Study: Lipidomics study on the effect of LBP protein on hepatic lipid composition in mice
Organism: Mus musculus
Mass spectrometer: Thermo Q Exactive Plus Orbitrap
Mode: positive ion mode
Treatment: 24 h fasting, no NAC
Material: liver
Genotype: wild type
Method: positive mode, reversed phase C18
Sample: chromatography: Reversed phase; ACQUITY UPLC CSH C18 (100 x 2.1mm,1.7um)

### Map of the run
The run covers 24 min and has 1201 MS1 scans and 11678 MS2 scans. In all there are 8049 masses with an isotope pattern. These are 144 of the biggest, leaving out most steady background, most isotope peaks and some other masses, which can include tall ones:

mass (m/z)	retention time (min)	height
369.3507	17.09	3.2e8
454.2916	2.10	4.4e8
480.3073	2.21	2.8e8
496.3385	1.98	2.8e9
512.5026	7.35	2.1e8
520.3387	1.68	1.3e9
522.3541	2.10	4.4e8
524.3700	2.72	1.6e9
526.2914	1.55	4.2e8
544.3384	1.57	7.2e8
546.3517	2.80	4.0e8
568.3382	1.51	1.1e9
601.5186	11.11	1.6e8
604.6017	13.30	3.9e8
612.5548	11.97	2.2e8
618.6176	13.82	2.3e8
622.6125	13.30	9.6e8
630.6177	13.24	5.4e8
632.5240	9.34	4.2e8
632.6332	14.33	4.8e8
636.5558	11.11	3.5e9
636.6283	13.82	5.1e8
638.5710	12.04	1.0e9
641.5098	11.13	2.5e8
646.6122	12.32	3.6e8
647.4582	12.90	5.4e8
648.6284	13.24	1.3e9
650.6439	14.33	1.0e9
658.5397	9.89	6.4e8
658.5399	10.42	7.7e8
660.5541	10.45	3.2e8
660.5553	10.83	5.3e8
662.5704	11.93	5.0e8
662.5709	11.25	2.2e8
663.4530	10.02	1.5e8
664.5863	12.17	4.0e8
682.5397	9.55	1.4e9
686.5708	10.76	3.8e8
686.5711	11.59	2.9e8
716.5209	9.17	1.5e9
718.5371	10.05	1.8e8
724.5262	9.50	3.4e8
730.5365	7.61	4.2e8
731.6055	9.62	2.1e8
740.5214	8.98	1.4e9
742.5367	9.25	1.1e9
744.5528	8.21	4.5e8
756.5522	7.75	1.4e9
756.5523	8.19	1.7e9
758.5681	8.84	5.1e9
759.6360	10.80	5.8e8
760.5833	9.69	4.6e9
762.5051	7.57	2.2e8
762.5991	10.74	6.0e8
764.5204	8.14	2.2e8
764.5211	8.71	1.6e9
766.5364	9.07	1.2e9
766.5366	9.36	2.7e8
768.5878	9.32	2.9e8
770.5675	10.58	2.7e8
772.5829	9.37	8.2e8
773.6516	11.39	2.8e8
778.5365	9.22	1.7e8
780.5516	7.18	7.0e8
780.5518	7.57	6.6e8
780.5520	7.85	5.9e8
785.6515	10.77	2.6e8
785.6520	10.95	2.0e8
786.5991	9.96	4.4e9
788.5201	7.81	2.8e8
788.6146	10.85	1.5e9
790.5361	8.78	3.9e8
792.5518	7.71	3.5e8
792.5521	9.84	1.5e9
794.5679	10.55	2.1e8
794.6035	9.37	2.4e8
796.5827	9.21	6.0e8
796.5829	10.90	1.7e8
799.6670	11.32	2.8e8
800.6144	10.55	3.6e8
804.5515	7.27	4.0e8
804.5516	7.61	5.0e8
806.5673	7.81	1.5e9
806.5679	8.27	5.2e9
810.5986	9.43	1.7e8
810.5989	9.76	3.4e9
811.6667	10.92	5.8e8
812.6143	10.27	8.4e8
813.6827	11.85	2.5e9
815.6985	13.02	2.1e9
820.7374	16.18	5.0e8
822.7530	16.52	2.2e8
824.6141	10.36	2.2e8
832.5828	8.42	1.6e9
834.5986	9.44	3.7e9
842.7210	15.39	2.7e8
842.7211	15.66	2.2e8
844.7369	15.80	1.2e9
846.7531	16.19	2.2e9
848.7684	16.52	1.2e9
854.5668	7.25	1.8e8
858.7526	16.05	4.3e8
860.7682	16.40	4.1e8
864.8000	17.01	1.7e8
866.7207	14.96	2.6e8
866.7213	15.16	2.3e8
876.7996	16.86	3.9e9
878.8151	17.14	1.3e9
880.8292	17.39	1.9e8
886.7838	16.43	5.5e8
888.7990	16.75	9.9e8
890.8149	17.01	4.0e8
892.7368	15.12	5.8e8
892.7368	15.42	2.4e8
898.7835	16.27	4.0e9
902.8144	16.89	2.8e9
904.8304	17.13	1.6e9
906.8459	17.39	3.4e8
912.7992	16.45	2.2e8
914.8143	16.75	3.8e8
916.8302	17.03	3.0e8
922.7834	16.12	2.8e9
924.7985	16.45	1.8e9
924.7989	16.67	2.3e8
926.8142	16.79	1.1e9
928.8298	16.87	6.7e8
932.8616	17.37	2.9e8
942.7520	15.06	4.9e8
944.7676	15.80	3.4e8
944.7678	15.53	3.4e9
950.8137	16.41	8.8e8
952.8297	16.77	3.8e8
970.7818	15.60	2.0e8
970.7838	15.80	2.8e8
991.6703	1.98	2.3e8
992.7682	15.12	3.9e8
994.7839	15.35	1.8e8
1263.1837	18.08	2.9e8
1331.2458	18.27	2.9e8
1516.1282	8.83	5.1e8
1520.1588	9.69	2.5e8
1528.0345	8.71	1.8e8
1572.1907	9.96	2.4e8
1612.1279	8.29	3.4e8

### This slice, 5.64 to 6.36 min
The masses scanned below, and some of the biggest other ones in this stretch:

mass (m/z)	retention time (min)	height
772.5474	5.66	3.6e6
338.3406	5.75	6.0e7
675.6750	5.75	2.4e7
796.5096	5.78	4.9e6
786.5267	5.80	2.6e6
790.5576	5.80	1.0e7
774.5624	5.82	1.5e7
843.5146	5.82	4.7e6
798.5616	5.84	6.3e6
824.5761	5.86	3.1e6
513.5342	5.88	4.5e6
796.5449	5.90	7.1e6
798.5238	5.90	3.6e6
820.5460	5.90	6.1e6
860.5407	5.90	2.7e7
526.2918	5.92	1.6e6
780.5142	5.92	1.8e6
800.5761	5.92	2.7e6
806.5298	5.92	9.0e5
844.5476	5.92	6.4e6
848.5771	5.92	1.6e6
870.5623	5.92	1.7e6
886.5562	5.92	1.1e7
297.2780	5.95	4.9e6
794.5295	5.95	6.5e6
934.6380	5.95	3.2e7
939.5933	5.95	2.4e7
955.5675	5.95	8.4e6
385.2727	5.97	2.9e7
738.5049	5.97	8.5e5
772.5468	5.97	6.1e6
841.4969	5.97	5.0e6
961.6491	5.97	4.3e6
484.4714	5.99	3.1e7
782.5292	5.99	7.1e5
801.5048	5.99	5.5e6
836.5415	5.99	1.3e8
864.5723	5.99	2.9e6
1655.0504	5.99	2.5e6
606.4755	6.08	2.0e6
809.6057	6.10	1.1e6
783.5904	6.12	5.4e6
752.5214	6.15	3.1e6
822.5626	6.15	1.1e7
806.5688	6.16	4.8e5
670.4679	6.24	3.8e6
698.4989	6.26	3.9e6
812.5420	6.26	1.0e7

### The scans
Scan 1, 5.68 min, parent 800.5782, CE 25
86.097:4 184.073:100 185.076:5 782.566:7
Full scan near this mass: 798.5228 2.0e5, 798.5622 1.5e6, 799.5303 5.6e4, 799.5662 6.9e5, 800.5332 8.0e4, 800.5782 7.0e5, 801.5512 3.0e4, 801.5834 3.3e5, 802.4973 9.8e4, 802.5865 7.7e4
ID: Ion formula probably C44H83NO9P+. Class: Glycerophospholipids.
Peaks:
184.073 C5H15NO4P+

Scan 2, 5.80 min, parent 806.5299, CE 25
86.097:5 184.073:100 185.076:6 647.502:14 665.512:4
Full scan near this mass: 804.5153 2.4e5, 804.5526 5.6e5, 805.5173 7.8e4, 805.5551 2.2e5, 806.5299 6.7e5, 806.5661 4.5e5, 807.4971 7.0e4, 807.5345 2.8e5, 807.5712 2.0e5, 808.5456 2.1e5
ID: Ion formula probably C45H77NO9P+.
Peaks:
86.097 C5H12N+
184.073 C5H15NO4P+

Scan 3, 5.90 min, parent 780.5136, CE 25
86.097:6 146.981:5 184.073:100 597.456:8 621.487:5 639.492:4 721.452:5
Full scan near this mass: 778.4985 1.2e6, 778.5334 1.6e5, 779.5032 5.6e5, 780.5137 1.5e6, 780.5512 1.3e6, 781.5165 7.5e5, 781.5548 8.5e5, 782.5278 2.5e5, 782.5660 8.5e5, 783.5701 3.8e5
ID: Ion formula probably C43H75NO9P+.
Peaks:
86.097 C5H12N+
184.073 C5H15NO4P+

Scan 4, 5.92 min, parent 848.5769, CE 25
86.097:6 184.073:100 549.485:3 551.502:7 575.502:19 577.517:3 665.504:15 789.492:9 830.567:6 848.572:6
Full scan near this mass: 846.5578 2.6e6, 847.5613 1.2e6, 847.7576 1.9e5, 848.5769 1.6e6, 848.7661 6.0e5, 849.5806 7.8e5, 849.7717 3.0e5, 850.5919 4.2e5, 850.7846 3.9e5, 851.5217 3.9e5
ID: Ion formula probably C46H84NNaO9P+. Another ion of the same compound would help confirm this.
Peaks:
86.097 C5H12N+
830.567 C46H82NNaO8P+
848.572 C46H84NNaO9P+ (precursor)

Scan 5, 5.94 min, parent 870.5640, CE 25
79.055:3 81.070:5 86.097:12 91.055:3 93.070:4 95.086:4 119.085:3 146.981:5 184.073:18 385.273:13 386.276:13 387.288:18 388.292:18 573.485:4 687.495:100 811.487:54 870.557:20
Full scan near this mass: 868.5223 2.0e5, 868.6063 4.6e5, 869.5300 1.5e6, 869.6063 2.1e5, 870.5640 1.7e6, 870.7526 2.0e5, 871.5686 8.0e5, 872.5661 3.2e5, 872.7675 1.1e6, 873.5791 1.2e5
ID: Low-mass fragments fit 86.097 C5H12N+, 81.070 C6H9+.

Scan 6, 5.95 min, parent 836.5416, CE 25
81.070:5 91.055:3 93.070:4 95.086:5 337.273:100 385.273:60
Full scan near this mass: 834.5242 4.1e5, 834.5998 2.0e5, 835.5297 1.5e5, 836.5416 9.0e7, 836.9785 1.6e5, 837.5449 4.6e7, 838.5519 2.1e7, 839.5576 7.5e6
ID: Composition C46H79NO10P+; not identified further.

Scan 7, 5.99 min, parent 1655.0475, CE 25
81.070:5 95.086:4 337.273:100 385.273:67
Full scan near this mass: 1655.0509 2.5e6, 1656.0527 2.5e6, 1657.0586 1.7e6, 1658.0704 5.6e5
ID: Comes out with scan 6, and the two masses fit one molecule, C46H75O10P, as [M+NH4]+ there and [2M+NH4]+ here. So this ion is probably C92H154NO20P2+.
Peaks:
81.070 C6H9+
337.273 C21H37O3+

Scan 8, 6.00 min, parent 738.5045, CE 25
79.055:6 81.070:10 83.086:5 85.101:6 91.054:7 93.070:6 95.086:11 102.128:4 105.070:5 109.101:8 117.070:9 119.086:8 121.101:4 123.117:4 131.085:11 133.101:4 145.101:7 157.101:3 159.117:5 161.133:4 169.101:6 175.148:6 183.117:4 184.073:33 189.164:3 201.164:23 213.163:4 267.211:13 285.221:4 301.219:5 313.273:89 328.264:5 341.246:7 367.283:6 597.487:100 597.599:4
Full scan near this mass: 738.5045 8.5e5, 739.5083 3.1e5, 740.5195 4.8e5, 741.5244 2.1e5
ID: Composition C41H73NO8P+; not identified further.
Peaks:
79.055 C6H7+
81.070 C6H9+
83.086 C6H11+
85.101 C6H13+
91.054 C7H7+
93.070 C7H9+
95.086 C7H11+
102.128 C6H16N+
105.070 C8H9+
109.101 C8H13+
117.070 C9H9+
119.086 C9H11+
123.117 C9H15+
131.085 C10H11+
133.101 C10H13+
145.101 C11H13+
159.117 C12H15+
169.101 C13H13+
175.148 C13H19+
184.073 C5H15NO4P+
201.164 C15H21+
267.211 C20H27+
313.273 C19H37O3+
328.264 C22H34NO+
341.246 C16H38O5P+

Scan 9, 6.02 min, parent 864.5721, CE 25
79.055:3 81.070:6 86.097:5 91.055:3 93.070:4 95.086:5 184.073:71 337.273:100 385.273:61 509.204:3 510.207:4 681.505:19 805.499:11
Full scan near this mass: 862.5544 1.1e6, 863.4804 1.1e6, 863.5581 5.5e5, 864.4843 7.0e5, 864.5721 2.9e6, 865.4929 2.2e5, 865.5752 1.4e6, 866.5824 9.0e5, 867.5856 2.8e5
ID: Mass differences fit C3H9N to 805.499. Low-mass fragments fit 95.086 C7H11+, 86.097 C5H12N+, 81.070 C6H9+.

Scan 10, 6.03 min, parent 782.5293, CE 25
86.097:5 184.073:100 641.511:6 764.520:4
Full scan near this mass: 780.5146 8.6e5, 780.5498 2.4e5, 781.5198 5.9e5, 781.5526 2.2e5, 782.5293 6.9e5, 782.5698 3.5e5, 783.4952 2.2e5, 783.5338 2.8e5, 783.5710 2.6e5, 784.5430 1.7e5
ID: Ion formula probably C43H77NO9P+. Class: Glycerophospholipids.
Peaks:
86.097 C5H12N+
184.073 C5H15NO4P+

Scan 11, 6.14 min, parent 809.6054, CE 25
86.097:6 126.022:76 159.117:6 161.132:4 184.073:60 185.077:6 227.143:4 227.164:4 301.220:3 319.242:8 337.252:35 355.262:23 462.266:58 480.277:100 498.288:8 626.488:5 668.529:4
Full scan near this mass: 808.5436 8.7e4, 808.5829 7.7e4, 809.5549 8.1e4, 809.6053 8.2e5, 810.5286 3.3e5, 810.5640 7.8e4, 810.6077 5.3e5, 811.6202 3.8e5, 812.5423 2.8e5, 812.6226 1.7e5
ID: Low-mass fragments fit 159.117 C12H15+, 86.097 C5H12N+.

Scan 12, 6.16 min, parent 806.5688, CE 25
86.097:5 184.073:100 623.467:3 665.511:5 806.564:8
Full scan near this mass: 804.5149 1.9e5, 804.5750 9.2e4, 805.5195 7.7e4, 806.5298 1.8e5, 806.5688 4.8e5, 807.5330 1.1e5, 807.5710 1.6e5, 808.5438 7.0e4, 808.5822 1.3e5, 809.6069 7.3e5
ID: Lipid PC 38:6 (C46H80NO8P, [M+H]+); chains and positions are not fixed.
Peaks:
86.097 C5H12N+
184.073 C5H15NO4P+
665.511 C36H74O8P+
806.564 C46H81NO8P+ (precursor)

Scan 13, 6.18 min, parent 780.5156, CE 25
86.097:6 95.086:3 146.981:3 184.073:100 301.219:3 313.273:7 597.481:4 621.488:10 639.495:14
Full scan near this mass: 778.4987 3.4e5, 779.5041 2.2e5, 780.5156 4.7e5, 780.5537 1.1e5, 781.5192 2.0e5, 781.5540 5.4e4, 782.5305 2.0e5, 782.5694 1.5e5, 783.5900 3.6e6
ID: Composition C43H75NO9P+; not identified further.
Peaks:
86.097 C5H12N+
184.073 C5H15NO4P+

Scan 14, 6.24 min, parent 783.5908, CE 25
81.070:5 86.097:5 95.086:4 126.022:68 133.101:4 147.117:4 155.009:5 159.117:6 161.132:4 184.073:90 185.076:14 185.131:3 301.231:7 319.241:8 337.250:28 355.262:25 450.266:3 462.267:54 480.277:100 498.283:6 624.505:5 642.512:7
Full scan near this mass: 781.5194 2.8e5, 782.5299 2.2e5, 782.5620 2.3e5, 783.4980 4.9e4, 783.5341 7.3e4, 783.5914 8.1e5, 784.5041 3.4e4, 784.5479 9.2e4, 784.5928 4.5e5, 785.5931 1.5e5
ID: Low-mass fragments fit 159.117 C12H15+, 86.097 C5H12N+.

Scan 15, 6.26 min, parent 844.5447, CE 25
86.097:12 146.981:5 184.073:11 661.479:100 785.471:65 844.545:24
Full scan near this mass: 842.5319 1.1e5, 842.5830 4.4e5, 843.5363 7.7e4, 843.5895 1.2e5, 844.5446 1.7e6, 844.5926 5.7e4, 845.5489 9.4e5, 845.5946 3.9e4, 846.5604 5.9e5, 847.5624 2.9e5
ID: Probably PC 38:6;O, C46H80NO9P, as [M+Na]+.
Peaks:
86.097 C5H12N+
146.981 C2H5NaO4P+
785.471 C43H71NaO9P+
844.545 C46H80NNaO9P+ (precursor)

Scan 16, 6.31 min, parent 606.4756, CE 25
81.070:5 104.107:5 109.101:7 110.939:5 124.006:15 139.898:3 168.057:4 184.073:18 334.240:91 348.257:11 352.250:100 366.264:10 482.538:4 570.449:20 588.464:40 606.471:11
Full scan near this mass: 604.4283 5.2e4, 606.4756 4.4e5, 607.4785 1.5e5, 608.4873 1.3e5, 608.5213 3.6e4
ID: Low-mass fragments fit 109.101 C8H13+, 81.070 C6H9+.

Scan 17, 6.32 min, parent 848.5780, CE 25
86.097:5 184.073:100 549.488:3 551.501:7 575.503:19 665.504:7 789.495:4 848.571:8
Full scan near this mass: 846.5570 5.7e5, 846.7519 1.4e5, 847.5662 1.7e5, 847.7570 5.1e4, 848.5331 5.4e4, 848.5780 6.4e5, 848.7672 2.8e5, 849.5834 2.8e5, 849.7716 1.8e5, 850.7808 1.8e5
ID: Likely formula C48H82NO9P ([M+H]+, ion C48H83NO9P+). A better scan would help confirm this.
Peaks:
86.097 C5H12N+
184.073 C5H15NO4P+
575.503 C37H67O4+
848.571 C48H83NO9P+ (precursor)

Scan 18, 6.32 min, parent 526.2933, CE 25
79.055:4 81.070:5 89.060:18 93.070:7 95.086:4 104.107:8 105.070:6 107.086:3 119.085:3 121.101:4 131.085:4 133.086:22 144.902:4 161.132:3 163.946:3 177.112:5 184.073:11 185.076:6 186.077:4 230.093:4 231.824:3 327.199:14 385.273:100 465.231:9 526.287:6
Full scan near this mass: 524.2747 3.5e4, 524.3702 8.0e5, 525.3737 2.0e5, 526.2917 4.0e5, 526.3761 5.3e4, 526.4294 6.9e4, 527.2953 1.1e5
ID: Composition C27H45NO7P+; not identified further.

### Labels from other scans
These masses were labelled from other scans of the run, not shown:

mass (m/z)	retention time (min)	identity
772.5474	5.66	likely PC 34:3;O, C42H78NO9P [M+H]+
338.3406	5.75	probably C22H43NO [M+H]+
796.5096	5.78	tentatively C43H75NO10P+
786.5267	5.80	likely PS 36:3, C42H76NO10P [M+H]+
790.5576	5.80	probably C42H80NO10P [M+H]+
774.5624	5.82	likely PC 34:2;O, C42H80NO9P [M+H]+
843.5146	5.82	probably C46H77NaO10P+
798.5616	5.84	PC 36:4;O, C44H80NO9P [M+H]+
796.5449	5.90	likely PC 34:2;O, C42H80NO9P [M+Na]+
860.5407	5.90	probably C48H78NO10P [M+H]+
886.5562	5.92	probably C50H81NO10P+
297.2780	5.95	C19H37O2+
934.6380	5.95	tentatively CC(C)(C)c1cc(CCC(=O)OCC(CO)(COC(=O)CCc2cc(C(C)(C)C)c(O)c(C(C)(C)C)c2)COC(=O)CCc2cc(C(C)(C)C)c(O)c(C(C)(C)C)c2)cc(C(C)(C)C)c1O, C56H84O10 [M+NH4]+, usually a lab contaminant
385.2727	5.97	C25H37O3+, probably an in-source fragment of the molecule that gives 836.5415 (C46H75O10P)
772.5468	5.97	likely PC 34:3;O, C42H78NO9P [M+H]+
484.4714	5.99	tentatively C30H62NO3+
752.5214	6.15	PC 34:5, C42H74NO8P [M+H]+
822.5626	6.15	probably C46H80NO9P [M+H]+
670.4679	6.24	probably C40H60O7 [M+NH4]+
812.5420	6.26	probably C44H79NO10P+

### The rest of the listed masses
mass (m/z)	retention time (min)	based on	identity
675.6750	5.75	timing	probably [2M+H]+ of the molecule that gives 338.3406 (C22H43NO)
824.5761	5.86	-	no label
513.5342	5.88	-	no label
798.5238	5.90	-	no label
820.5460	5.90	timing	probably [M+Na]+ of the molecule that gives 798.5616 (PC 36:4;O)
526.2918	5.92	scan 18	probably C27H45NO7P+
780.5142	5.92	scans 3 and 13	tentatively C43H75NO9P+
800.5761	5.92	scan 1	tentatively C44H83NO9P+
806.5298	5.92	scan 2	tentatively C45H77NO9P+
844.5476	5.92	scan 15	likely PC 38:6;O, C46H80NO9P [M+Na]+
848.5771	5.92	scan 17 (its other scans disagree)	probably C48H82NO9P [M+H]+
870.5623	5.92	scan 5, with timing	probably [M+Na]+ of the molecule that gives 848.5771 (C48H82NO9P)
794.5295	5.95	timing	probably [M+Na]+ of the molecule that gives 772.5468 (likely PC 34:3;O)
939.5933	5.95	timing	probably [M+Na]+ of the molecule that gives 934.6380 (C56H84O10), usually a lab contaminant
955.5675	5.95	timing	probably [M+K]+ of the molecule that gives 934.6380 (C56H84O10), usually a lab contaminant
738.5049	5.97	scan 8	C41H73NO8P+
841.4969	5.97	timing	probably [M+Na]+ of the molecule that gives 836.5415 (C46H75O10P)
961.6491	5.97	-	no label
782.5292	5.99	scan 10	tentatively C43H77NO9P+
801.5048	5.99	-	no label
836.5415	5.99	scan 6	probably C46H79NO10P+, which with 841.4969, 1655.0504 and 385.2727 fits [M+NH4]+ of C46H75O10P
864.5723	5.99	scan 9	no label
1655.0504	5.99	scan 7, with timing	probably [2M+NH4]+ of the molecule that gives 836.5415 (C46H75O10P)
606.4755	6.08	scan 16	no label
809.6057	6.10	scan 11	no label
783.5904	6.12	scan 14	no label
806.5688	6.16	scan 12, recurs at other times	PC 38:6, C46H80NO8P [M+H]+ (perhaps background, or a peak's tail)
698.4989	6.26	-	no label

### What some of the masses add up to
- At 5.75 min, 2 masses probably come from one molecule, C22H43NO: 338.3406 [M+H]+ and 675.6750 [2M+H]+.
- At 5.84 min, 2 masses probably come from one molecule, PC 36:4;O (C44H80NO9P): 798.5616 [M+H]+ and 820.5460 [M+Na]+.
- At 5.92 min, 2 masses probably come from one molecule, C48H82NO9P: 848.5771 [M+H]+ and 870.5623 [M+Na]+.
- At 5.95 min, 3 masses probably come from one molecule, tentatively CC(C)(C)c1cc(CCC(=O)OCC(CO)(COC(=O)CCc2cc(C(C)(C)C)c(O)c(C(C)(C)C)c2)COC(=O)CCc2cc(C(C)(C)C)c(O)c(C(C)(C)C)c2)cc(C(C)(C)C)c1O (C56H84O10), usually a lab contaminant: 934.6380 [M+NH4]+, 939.5933 [M+Na]+ and 955.5675 [M+K]+.
- At 5.97 min, 2 masses probably come from one molecule, likely PC 34:3;O (C42H78NO9P): 772.5468 [M+H]+ and 794.5295 [M+Na]+.
- At 5.99 min, 4 masses probably come from one molecule, C46H75O10P: 836.5415 [M+NH4]+, 841.4969 [M+Na]+, 1655.0504 [2M+NH4]+ and 385.2727 fragment.